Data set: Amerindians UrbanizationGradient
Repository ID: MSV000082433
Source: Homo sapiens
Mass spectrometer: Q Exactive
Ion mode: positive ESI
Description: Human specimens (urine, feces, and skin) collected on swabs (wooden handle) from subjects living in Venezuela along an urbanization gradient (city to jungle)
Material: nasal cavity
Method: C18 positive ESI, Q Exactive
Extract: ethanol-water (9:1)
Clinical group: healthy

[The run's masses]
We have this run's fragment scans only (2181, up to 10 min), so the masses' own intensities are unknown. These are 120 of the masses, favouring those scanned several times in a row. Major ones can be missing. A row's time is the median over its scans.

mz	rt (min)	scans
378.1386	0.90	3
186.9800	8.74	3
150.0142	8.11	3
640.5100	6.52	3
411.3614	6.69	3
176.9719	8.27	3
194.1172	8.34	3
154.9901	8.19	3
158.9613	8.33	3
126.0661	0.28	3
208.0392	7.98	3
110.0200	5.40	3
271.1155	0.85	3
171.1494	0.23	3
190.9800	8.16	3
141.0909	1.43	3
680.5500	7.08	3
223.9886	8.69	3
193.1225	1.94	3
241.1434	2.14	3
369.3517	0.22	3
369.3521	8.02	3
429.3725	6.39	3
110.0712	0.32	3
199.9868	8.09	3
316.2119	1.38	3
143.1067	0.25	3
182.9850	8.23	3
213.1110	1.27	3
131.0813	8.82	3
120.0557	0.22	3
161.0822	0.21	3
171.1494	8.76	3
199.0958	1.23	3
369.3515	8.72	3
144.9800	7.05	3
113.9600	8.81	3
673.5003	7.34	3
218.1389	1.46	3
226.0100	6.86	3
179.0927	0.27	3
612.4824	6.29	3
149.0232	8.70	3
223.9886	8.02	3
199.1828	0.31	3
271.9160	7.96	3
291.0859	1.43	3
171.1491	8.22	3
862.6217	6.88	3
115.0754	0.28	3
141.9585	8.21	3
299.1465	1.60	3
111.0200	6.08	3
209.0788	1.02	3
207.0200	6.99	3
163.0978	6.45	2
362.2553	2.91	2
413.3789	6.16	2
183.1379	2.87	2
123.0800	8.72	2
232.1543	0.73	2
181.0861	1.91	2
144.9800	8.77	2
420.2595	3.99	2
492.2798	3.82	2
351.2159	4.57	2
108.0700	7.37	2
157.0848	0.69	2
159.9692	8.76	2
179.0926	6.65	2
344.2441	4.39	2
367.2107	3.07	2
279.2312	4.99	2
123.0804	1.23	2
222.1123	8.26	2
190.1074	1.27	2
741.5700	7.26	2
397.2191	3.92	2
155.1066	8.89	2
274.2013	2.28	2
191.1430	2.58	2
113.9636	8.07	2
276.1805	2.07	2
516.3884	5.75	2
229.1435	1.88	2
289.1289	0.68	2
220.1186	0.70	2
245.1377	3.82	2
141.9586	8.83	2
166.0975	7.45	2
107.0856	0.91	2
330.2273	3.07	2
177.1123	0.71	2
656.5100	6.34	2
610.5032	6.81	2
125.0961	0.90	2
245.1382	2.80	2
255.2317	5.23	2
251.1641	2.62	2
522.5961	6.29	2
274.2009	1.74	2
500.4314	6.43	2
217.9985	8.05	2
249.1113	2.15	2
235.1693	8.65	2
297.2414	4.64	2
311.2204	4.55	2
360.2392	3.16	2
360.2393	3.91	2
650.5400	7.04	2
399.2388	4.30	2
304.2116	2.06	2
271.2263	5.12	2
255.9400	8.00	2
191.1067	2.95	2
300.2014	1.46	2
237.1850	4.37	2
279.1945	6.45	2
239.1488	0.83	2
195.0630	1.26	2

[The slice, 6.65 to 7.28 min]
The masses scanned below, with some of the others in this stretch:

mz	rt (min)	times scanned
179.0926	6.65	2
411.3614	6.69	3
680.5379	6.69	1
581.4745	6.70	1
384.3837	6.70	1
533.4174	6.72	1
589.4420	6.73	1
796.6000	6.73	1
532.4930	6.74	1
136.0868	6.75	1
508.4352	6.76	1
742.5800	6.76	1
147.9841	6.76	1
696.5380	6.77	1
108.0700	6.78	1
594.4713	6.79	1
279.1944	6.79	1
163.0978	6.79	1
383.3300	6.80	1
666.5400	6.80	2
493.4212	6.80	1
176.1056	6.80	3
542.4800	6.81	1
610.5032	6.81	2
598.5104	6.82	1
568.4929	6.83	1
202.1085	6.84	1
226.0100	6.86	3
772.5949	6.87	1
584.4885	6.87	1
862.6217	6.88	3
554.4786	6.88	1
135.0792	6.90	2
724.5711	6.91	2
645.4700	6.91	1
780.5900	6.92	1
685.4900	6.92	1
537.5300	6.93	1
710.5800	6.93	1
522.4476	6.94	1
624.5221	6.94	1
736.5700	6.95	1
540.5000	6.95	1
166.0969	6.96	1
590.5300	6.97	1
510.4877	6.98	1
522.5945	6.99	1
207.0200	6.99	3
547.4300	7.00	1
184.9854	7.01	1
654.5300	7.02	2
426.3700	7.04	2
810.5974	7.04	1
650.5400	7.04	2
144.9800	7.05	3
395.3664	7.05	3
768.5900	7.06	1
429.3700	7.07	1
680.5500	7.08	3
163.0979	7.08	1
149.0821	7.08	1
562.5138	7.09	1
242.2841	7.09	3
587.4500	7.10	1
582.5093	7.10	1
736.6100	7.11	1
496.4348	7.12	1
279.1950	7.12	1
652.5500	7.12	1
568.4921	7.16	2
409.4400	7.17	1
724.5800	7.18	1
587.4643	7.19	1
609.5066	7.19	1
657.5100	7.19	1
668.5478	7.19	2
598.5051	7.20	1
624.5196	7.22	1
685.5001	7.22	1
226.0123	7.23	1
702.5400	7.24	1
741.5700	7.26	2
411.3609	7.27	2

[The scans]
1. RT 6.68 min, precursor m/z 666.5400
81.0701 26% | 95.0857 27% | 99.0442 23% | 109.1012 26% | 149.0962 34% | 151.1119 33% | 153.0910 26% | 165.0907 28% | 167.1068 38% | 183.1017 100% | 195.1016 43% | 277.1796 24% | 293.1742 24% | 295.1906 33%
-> Low-mass fragments fit 109.1012 C8H13+, 95.0857 C7H11+, 81.0701 C6H9+. Ranked ion formulas (unconfirmed): C36H77NO7P+ 0.12. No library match.

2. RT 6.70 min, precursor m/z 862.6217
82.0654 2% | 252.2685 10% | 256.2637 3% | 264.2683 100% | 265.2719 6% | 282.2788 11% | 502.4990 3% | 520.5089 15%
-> Lipid Hex2Cer 18:1;O2/16:0 (C46H87NO13, [M+H]+), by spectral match. Double-bond positions are not determined. (dihexosylceramide).
Annotated peaks:
- 520.5089: C34H66NO2+
- 502.4990: C34H64NO+
- 282.2788: C18H36NO+
- 264.2683: C18H34N+
- 256.2637: C16H34NO+
- 252.2685: C17H34N+
- 82.0654: C5H8N+

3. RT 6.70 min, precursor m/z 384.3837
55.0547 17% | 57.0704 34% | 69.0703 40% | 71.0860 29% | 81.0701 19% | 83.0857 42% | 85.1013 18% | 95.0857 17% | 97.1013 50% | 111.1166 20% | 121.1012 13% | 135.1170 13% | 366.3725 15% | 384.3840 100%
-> The ion is C24H50NO2+. Class: Fatty Acyls.
Annotated peaks:
- 384.3840: C24H50NO2+ precursor
- 366.3725: C24H48NO+ (loss of H2O)
- 135.1170: C10H15+
- 111.1166: C8H15+
- 97.1013: C7H13+
- 95.0857: C7H11+
- 85.1013: C6H13+
- 83.0857: C6H11+
- 81.0701: C6H9+
- 71.0860: C5H11+
- 69.0703: C5H9+
- 57.0704: C4H9+
- 55.0547: C4H7+

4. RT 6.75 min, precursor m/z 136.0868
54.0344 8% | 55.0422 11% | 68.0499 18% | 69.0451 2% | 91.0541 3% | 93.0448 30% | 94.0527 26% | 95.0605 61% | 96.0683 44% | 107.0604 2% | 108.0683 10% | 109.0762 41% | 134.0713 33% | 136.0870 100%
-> The ion is C7H10N3+.
Annotated peaks:
- 136.0870: C7H10N3+ precursor
- 109.0762: C6H9N2+ (loss of HCN)
- 108.0683: C6H8N2+•
- 95.0605: C5H7N2+ (loss of C2H3N)
- 94.0527: C5H6N2+•
- 93.0448: C5H5N2+ (loss of C2H5N)
- 68.0499: C4H6N+ (loss of C3H4N2)
- 54.0344: C3H4N+ (loss of C4H6N2)

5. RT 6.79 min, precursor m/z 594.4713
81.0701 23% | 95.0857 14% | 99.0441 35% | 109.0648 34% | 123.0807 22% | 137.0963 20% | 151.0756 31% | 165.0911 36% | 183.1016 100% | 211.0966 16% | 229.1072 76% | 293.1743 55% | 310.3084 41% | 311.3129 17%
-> Ranked ion formulas (unconfirmed): C35H64NO6+ 0.60. If right, neutral C35H60O6, [M+NH4]+. Under C35H64NO6+: assigned product ions: 310.3084 C20H40NO+, 293.1743 C17H25O4+, 229.1072 C11H17O5+, 211.0966 C11H15O4+, 183.1016 C10H15O3+, 165.0911 C10H13O2+, 151.0756 C9H11O2+, 137.0963 C9H13O+, 109.0648 C7H9O+, 99.0441 C5H7O2+, 95.0857 C7H11+, 81.0701 C6H9+. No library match.

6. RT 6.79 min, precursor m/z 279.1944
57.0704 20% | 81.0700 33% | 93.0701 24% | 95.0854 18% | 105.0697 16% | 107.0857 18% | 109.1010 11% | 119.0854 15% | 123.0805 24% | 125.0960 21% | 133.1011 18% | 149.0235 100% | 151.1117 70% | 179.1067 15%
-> The ion is C17H27O3+.
Annotated peaks:
- 179.1067: C11H15O2+
- 151.1117: C10H15O+
- 119.0854: C9H11+
- 109.1010: C8H13+
- 107.0857: C8H11+
- 105.0697: C8H9+
- 95.0854: C7H11+
- 93.0701: C7H9+
- 81.0700: C6H9+
- 57.0704: C4H9+

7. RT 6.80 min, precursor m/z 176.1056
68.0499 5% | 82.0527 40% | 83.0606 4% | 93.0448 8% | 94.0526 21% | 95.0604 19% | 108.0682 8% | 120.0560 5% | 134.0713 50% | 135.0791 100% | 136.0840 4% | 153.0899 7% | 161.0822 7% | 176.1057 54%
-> Low-mass fragments fit 68.0499 C4H6N+. No formula scored well. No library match.

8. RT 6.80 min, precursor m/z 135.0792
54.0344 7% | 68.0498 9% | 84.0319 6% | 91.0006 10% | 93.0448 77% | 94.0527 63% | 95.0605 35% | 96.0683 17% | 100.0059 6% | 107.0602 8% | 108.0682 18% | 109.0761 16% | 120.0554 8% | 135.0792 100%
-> Precursor loses HCN to 108.0682. Low-mass fragments fit 107.0602 C6H7N2+, 95.0605 C5H7N2+, 93.0448 C5H5N2+, 68.0498 C4H6N+. No formula scored well. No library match.

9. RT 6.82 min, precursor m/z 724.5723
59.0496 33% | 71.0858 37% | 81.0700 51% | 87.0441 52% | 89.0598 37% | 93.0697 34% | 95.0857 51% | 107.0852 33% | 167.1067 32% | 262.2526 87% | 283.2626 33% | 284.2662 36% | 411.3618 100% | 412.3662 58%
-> Ion formula probably C42H78NO8+. A better scan would help confirm this.
Annotated peaks:
- 283.2626: C18H35O2+
- 262.2526: C18H32N+
- 167.1067: C10H15O2+
- 107.0852: C8H11+
- 95.0857: C7H11+
- 93.0697: C7H9+
- 87.0441: C4H7O2+
- 81.0700: C6H9+
- 71.0858: C5H11+
- 59.0496: C3H7O+

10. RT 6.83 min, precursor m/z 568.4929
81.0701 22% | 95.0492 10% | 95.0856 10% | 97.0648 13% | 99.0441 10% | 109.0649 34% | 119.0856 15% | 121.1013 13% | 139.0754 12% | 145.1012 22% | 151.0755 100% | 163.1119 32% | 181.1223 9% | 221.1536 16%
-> Ranked ion formulas (unconfirmed): C34H66NO5+ 0.78. If right, neutral C34H62O5, [M+NH4]+. Under C34H66NO5+: assigned product ions: 221.1536 C14H21O2+, 181.1223 C11H17O2+, 163.1119 C11H15O+, 151.0755 C9H11O2+, 145.1012 C11H13+, 139.0754 C8H11O2+, 119.0856 C9H11+, 109.0649 C7H9O+, 99.0441 C5H7O2+, 97.0648 C6H9O+, 95.0856 C7H11+, 95.0492 C6H7O+, 81.0701 C6H9+. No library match.

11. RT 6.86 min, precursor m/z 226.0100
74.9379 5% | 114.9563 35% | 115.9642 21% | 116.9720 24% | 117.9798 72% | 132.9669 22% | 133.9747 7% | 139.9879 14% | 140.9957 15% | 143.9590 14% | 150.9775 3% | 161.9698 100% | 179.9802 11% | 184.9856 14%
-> Likely inorganic or metal-containing ion.

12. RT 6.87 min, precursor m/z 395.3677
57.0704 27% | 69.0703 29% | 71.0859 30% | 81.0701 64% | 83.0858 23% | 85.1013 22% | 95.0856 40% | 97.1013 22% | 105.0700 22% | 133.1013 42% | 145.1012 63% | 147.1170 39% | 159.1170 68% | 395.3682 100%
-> Likely formula C29H50O2 ([M+H-2H2O]+, ion C29H47+). Class: Steroids and steroid derivatives.
Annotated peaks:
- 395.3682: C29H47+ precursor
- 159.1170: C12H15+
- 147.1170: C11H15+
- 145.1012: C11H13+
- 105.0700: C8H9+
- 97.1013: C7H13+
- 95.0856: C7H11+
- 85.1013: C6H13+
- 83.0858: C6H11+
- 81.0701: C6H9+
- 71.0859: C5H11+
- 69.0703: C5H9+
- 57.0704: C4H9+

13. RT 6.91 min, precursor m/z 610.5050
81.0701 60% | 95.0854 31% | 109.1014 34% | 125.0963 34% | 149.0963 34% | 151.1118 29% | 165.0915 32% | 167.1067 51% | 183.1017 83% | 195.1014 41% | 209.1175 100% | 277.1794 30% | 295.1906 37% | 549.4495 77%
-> Ranked ion formulas (unconfirmed): C36H68NO6+ 0.63. Under C36H68NO6+: assigned ions: 549.4495 C34H61O5+, 295.1906 C17H27O4+, 277.1794 C17H25O3+, 209.1175 C12H17O3+, 195.1014 C11H15O3+, 183.1017 C10H15O3+, 167.1067 C10H15O2+, 165.0915 C10H13O2+, 151.1118 C10H15O+, 149.0963 C10H13O+, 109.1014 C8H13+, 95.0854 C7H11+, 81.0701 C6H9+. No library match.

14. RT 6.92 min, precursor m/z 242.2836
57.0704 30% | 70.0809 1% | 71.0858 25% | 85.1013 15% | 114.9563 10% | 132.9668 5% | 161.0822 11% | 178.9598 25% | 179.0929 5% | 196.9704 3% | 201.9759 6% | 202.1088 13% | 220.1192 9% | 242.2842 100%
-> The ion is C16H36N+.

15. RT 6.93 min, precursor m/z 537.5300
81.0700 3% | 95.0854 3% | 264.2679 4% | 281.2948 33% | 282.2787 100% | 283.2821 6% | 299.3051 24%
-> Likely N-[2-(hexadecanoylamino)ethyl]hexadecanamide, CCCCCCCCCCCCCCCC(=O)NCCNC(=O)CCCCCCCCCCCCCCC or a close isomer (C34H68N2O2, [M+H]+). Class: Fatty Acyls.
Annotated peaks:
- 299.3051: C18H39N2O+
- 282.2787: C18H36NO+
- 281.2948: C18H37N2+
- 264.2679: C18H34N+

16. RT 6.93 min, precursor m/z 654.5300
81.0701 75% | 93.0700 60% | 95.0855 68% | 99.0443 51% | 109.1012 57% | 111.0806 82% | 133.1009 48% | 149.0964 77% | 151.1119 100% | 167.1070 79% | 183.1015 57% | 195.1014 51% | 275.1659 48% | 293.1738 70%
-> Likely formula C38H68O7 ([M+NH4]+, ion C38H72NO7+).
Annotated peaks:
- 293.1738: C17H25O4+
- 275.1659: C17H23O3+
- 195.1014: C11H15O3+
- 183.1015: C10H15O3+
- 167.1070: C10H15O2+
- 151.1119: C10H15O+
- 149.0964: C10H13O+
- 111.0806: C7H11O+
- 109.1012: C8H13+
- 99.0443: C5H7O2+
- 95.0855: C7H11+
- 93.0700: C7H9+
- 81.0701: C6H9+

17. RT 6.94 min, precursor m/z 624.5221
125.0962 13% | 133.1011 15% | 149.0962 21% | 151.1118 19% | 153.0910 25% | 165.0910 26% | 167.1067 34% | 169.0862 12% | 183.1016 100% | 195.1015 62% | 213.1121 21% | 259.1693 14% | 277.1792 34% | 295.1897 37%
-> Ion formula probably C37H70NO6+.
Annotated peaks:
- 295.1897: C17H27O4+
- 277.1792: C17H25O3+
- 259.1693: C17H23O2+
- 213.1121: C11H17O4+
- 195.1015: C11H15O3+
- 183.1016: C10H15O3+
- 169.0862: C9H13O3+
- 167.1067: C10H15O2+
- 165.0910: C10H13O2+
- 153.0910: C9H13O2+
- 151.1118: C10H15O+
- 149.0962: C10H13O+

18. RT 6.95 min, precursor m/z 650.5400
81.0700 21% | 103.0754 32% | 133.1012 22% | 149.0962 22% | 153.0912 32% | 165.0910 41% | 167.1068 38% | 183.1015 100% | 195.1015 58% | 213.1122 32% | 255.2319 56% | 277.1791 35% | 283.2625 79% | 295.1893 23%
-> Low-mass fragments fit 81.0700 C6H9+. No formula scored well. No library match.

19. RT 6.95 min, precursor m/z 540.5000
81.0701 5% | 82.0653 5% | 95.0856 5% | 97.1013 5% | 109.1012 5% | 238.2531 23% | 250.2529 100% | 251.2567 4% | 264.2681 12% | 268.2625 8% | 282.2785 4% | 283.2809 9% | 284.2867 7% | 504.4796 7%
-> The ion is C33H66NO4+.
Annotated peaks:
- 504.4796: C33H62NO2+ (loss of 2 H2O)
- 282.2785: C18H36NO+
- 268.2625: C17H34NO+
- 264.2681: C18H34N+
- 250.2529: C17H32N+
- 238.2531: C16H32N+
- 109.1012: C8H13+
- 97.1013: C7H13+
- 95.0856: C7H11+
- 82.0653: C5H8N+
- 81.0701: C6H9+

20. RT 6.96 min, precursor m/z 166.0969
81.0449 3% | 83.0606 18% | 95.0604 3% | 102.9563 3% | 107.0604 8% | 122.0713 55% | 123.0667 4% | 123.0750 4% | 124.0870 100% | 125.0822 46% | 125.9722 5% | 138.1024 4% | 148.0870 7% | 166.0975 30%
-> Likely formula C8H11N3O ([M+H]+, ion C8H12N3O+).
Possible structures for C8H11N3O [M+H]+ (probability):
- N-[(2-methylpyrimidin-4-yl)methyl]acetamide, CC(=O)NCc1ccnc(C)n1 (0.05)
- CC(=O)Cc1cnc(C)nc1N (in silico) (0.05)
- Cc1ncc(CCC=O)c(N)n1 (in silico) (0.03)
- not listed (0.87)
Annotated peaks:
- 166.0975: C8H12N3O+ precursor
- 148.0870: C8H10N3+ (loss of H2O)
- 124.0870: C6H10N3+ (loss of C2H2O)
- 122.0713: C6H8N3+ (loss of C2H4O)
- 107.0604: C6H7N2+ (loss of C2H5NO)
- 83.0606: C4H7N2+ (loss of C4H5NO)

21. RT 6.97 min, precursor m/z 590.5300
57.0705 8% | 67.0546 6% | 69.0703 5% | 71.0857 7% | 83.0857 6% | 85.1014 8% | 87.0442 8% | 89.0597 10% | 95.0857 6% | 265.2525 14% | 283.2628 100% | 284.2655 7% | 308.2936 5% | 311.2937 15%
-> Low-mass fragments fit 95.0857 C7H11+, 89.0597 C4H9O2+, 87.0442 C4H7O2+, 85.1014 C6H13+, 83.0857 C6H11+, 71.0857 C5H11+, 69.0703 C5H9+, 67.0546 C5H7+, 57.0705 C4H9+. No formula scored well. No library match.

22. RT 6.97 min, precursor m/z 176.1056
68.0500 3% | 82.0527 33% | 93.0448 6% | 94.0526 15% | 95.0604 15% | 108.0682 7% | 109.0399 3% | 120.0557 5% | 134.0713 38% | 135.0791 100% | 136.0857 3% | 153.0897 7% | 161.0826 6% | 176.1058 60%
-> Ion formula probably C9H15NNaO+. This ion alone may not settle the call.

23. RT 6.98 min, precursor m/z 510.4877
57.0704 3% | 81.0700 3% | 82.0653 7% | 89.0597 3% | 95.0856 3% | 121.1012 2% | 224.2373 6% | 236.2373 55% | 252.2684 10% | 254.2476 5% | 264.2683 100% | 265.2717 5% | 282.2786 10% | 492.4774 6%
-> ceramide; Cer 32:1;O2; C32H63NO3; [M+H]+.
Annotated peaks:
- 492.4774: C32H62NO2+ (loss of H2O)
- 282.2786: C18H36NO+
- 264.2683: C18H34N+
- 254.2476: C16H32NO+
- 252.2684: C17H34N+
- 236.2373: C16H30N+
- 224.2373: C15H30N+
- 82.0653: C5H8N+

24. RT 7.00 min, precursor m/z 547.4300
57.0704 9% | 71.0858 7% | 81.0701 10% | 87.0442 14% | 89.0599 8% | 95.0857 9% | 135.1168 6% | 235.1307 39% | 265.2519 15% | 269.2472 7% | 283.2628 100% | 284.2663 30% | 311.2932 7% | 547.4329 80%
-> Low-mass fragments fit 135.1168 C10H15+, 95.0857 C7H11+, 89.0599 C4H9O2+, 87.0442 C4H7O2+, 81.0701 C6H9+, 71.0858 C5H11+, 57.0704 C4H9+. No formula scored well. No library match.

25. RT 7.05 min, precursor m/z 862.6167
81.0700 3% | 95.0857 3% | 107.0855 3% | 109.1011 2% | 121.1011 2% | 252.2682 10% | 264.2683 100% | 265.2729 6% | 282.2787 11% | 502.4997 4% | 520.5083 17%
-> Probably Hex2Cer 34:1;O2, C46H87NO13, as [M+H]+.
Annotated peaks:
- 520.5083: C34H66NO2+
- 282.2787: C18H36NO+
- 264.2683: C18H34N+
- 252.2682: C17H34N+

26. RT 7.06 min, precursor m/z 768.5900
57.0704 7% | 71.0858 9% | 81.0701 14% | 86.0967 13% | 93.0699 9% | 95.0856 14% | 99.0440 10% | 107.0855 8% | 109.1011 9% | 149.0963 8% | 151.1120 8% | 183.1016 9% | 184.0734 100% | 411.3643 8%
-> Ion formula probably C44H83NO7P+. Class: Glycerophospholipids.
Annotated peaks:
- 411.3643: C29H47O+
- 184.0734: C5H15NO4P+
- 183.1016: C10H15O3+
- 151.1120: C10H15O+
- 149.0963: C10H13O+
- 109.1011: C8H13+
- 107.0855: C8H11+
- 99.0440: C5H7O2+
- 95.0856: C7H11+
- 93.0699: C7H9+
- 86.0967: C5H12N+
- 81.0701: C6H9+
- 71.0858: C5H11+
- 57.0704: C4H9+

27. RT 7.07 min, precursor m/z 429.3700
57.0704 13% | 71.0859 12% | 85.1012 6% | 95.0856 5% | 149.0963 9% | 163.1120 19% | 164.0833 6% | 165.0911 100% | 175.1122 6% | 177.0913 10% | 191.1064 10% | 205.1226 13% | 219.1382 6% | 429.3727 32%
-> The ion is C29H49O2+. Class: Prenol lipids.
Possible structures (probability):
- Cc1c(C)c2c(c(C)c1O)C=CC(C)(CCCC(C)CCCC(C)CCCC(C)C)O2 as [M+H]+ (0.12)
- Tocopherylquinone, CC1=C(C)C(=O)C(CCC(C)(O)CCCC(C)CCCC(C)CCCC(C)C)=C(C)C1=O as [M+H-H2O]+ (0.09)
- Cc1c(C)c2c(c(C)c1O)CCC(C)(CCCC(C)CCCC(C)CCCC(C)(C)O)O2 as [M+H-H2O]+ (0.04)
- 13-hydroxy-alpha-tocopherol, Cc1c(C)c2c(c(C)c1O)CCC(C)(CCCC(C)CCCC(C)CCCC(C)CO)O2 as [M+H-H2O]+ (0.03)
- not listed (0.72)
Annotated peaks:
- 429.3727: C29H49O2+ precursor
- 219.1382: C14H19O2+
- 205.1226: C13H17O2+
- 191.1064: C12H15O2+
- 177.0913: C11H13O2+
- 175.1122: C12H15O+
- 165.0911: C10H13O2+
- 163.1120: C11H15O+
- 149.0963: C10H13O+
- 95.0856: C7H11+
- 85.1012: C6H13+
- 71.0859: C5H11+
- 57.0704: C4H9+

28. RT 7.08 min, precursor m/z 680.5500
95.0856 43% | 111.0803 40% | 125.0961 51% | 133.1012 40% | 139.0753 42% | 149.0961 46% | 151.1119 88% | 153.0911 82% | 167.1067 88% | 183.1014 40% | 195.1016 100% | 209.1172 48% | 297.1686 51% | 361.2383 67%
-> Low-mass fragments fit 95.0856 C7H11+. Ranked ion formulas (unconfirmed): C40H74NO7+ 0.17. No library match.

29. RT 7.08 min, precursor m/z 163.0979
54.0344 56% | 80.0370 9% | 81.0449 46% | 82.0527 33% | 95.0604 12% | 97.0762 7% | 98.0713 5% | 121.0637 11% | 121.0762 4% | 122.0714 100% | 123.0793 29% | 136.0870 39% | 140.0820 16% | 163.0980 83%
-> The ion is C8H11N4+.
Annotated peaks:
- 163.0980: C8H11N4+ precursor
- 136.0870: C7H10N3+ (loss of HCN)
- 122.0714: C6H8N3+ (loss of C2H3N)
- 121.0637: C6H7N3+•
- 98.0713: C4H8N3+ (loss of C4H3N)
- 97.0762: C5H9N2+ (loss of C3H2N2)
- 95.0604: C5H7N2+ (loss of C3H4N2)
- 81.0449: C4H5N2+ (loss of C4H6N2)
- 54.0344: C3H4N+

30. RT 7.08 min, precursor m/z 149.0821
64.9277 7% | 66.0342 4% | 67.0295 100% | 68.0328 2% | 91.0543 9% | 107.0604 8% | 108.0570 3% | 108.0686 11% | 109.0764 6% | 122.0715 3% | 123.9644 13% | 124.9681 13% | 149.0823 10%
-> The ion is C7H9N4+.
Possible structures for C7H8N4 [M+H]+ (probability):
- (2,6-dimethylpyrimidin-4-yl)cyanamide, Cc1cc(NC#N)nc(C)n1 (0.44)
- (4,6-Dimethylpyrimidin-2-yl)cyanamide, Cc1cc(C)nc(NC#N)n1 (0.12)
- 5,7-dimethyl-[1,2,4]triazolo[1,5-a]pyrimidine, Cc1cc(C)n2ncnc2n1 (0.09)
- not listed (0.35)
Annotated peaks:
- 149.0823: C7H9N4+ precursor
- 109.0764: C6H9N2+ (loss of CN2)
- 108.0686: C6H8N2+•
- 107.0604: C6H7N2+ (loss of CH2N2)
- 67.0295: C3H3N2+ (loss of C4H6N2)

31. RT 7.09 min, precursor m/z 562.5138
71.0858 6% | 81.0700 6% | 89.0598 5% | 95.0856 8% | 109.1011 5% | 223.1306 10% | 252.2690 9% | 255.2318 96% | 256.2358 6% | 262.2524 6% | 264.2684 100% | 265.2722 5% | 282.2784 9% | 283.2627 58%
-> Low-mass fragments fit 95.0856 C7H11+, 81.0700 C6H9+, 71.0858 C5H11+. No formula scored well. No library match.

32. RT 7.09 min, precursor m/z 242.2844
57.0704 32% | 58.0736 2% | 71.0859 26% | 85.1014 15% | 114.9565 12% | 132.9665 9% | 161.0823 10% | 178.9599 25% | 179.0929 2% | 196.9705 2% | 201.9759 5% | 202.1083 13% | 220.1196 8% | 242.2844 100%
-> The ion is C16H36N+.

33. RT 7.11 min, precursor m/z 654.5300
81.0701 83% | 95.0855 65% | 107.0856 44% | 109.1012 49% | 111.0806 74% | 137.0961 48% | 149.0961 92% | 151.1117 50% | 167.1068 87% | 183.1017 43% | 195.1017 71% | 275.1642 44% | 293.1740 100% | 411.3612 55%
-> Likely formula C38H68O7 ([M+NH4]+, ion C38H72NO7+).
Annotated peaks:
- 293.1740: C17H25O4+
- 275.1642: C17H23O3+
- 195.1017: C11H15O3+
- 183.1017: C10H15O3+
- 167.1068: C10H15O2+
- 151.1117: C10H15O+
- 149.0961: C10H13O+
- 137.0961: C9H13O+
- 111.0806: C7H11O+
- 109.1012: C8H13+
- 107.0856: C8H11+
- 95.0855: C7H11+
- 81.0701: C6H9+

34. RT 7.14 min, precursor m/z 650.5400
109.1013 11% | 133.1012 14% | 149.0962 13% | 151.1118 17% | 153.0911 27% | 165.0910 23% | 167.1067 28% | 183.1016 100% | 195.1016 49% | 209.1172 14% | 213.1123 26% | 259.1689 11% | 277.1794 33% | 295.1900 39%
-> Low-mass fragments fit 109.1013 C8H13+. No formula scored well. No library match.

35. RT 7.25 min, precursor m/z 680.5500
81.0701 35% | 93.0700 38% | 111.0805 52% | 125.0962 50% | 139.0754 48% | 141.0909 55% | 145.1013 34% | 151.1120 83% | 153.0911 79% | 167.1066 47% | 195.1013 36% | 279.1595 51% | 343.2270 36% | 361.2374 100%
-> Low-mass fragments fit 145.1013 C11H13+, 93.0700 C7H9+, 81.0701 C6H9+. Ranked ion formulas (unconfirmed): C40H74NO7+ 0.17. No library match.

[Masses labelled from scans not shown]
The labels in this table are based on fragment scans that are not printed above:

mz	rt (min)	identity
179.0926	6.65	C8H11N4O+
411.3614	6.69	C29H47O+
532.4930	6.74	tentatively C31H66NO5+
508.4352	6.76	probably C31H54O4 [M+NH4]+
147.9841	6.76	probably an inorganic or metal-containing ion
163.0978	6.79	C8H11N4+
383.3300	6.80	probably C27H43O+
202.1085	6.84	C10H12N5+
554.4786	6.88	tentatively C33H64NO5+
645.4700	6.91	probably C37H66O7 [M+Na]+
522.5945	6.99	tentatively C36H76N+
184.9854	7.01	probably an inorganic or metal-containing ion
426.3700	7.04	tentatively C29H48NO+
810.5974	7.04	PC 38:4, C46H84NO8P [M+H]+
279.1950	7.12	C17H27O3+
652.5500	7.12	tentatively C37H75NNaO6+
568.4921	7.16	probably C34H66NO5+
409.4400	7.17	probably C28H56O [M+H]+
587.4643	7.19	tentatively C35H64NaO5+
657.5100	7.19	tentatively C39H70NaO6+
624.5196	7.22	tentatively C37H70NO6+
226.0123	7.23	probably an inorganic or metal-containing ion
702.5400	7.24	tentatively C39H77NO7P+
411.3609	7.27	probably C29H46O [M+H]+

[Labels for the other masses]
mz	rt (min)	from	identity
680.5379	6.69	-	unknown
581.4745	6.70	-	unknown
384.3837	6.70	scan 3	C24H50NO2+
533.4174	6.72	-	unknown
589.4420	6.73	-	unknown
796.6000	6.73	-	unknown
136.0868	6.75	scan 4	C7H10N3+
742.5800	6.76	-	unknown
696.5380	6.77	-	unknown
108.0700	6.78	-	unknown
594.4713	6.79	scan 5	unknown
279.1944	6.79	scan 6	C17H27O3+
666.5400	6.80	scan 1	unknown
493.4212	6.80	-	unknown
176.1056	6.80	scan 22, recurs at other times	tentatively C9H15NNaO+ (perhaps background, or a peak's tail)
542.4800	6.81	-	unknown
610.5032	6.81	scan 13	unknown
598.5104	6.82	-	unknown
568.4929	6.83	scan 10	unknown
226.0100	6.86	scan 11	probably an inorganic or metal-containing ion
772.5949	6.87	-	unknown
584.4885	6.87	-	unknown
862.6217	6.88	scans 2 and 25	putatively Hex2Cer 18:1;O2/16:0, C46H87NO13 [M+H]+
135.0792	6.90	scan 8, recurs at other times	unknown (perhaps background, or a peak's tail)
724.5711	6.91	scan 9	tentatively C42H78NO8+
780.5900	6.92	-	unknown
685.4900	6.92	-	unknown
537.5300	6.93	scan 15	likely N-[2-(hexadecanoylamino)ethyl]hexadecanamide or an isomer, C34H68N2O2 [M+H]+, usually a lab contaminant
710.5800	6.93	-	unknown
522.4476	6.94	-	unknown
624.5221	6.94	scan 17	tentatively C37H70NO6+
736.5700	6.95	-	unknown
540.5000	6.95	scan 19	C33H66NO4+
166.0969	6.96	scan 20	probably C8H11N3O [M+H]+
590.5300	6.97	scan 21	unknown
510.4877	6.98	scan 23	Cer 32:1;O2, C32H63NO3 [M+H]+
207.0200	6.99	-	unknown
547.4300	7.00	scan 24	unknown
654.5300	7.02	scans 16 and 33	probably C38H68O7 [M+NH4]+
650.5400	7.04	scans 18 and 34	unknown
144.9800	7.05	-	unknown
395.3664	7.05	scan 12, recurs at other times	probably C29H50O2 [M+H-2H2O]+ (perhaps background, or a peak's tail)
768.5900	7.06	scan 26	tentatively C44H83NO7P+
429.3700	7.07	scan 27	C29H49O2+
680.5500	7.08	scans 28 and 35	unknown
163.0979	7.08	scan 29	C8H11N4+
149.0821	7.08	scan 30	C7H9N4+
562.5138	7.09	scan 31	unknown
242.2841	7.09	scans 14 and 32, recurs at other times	probably C16H36N+ (perhaps background, or a peak's tail)
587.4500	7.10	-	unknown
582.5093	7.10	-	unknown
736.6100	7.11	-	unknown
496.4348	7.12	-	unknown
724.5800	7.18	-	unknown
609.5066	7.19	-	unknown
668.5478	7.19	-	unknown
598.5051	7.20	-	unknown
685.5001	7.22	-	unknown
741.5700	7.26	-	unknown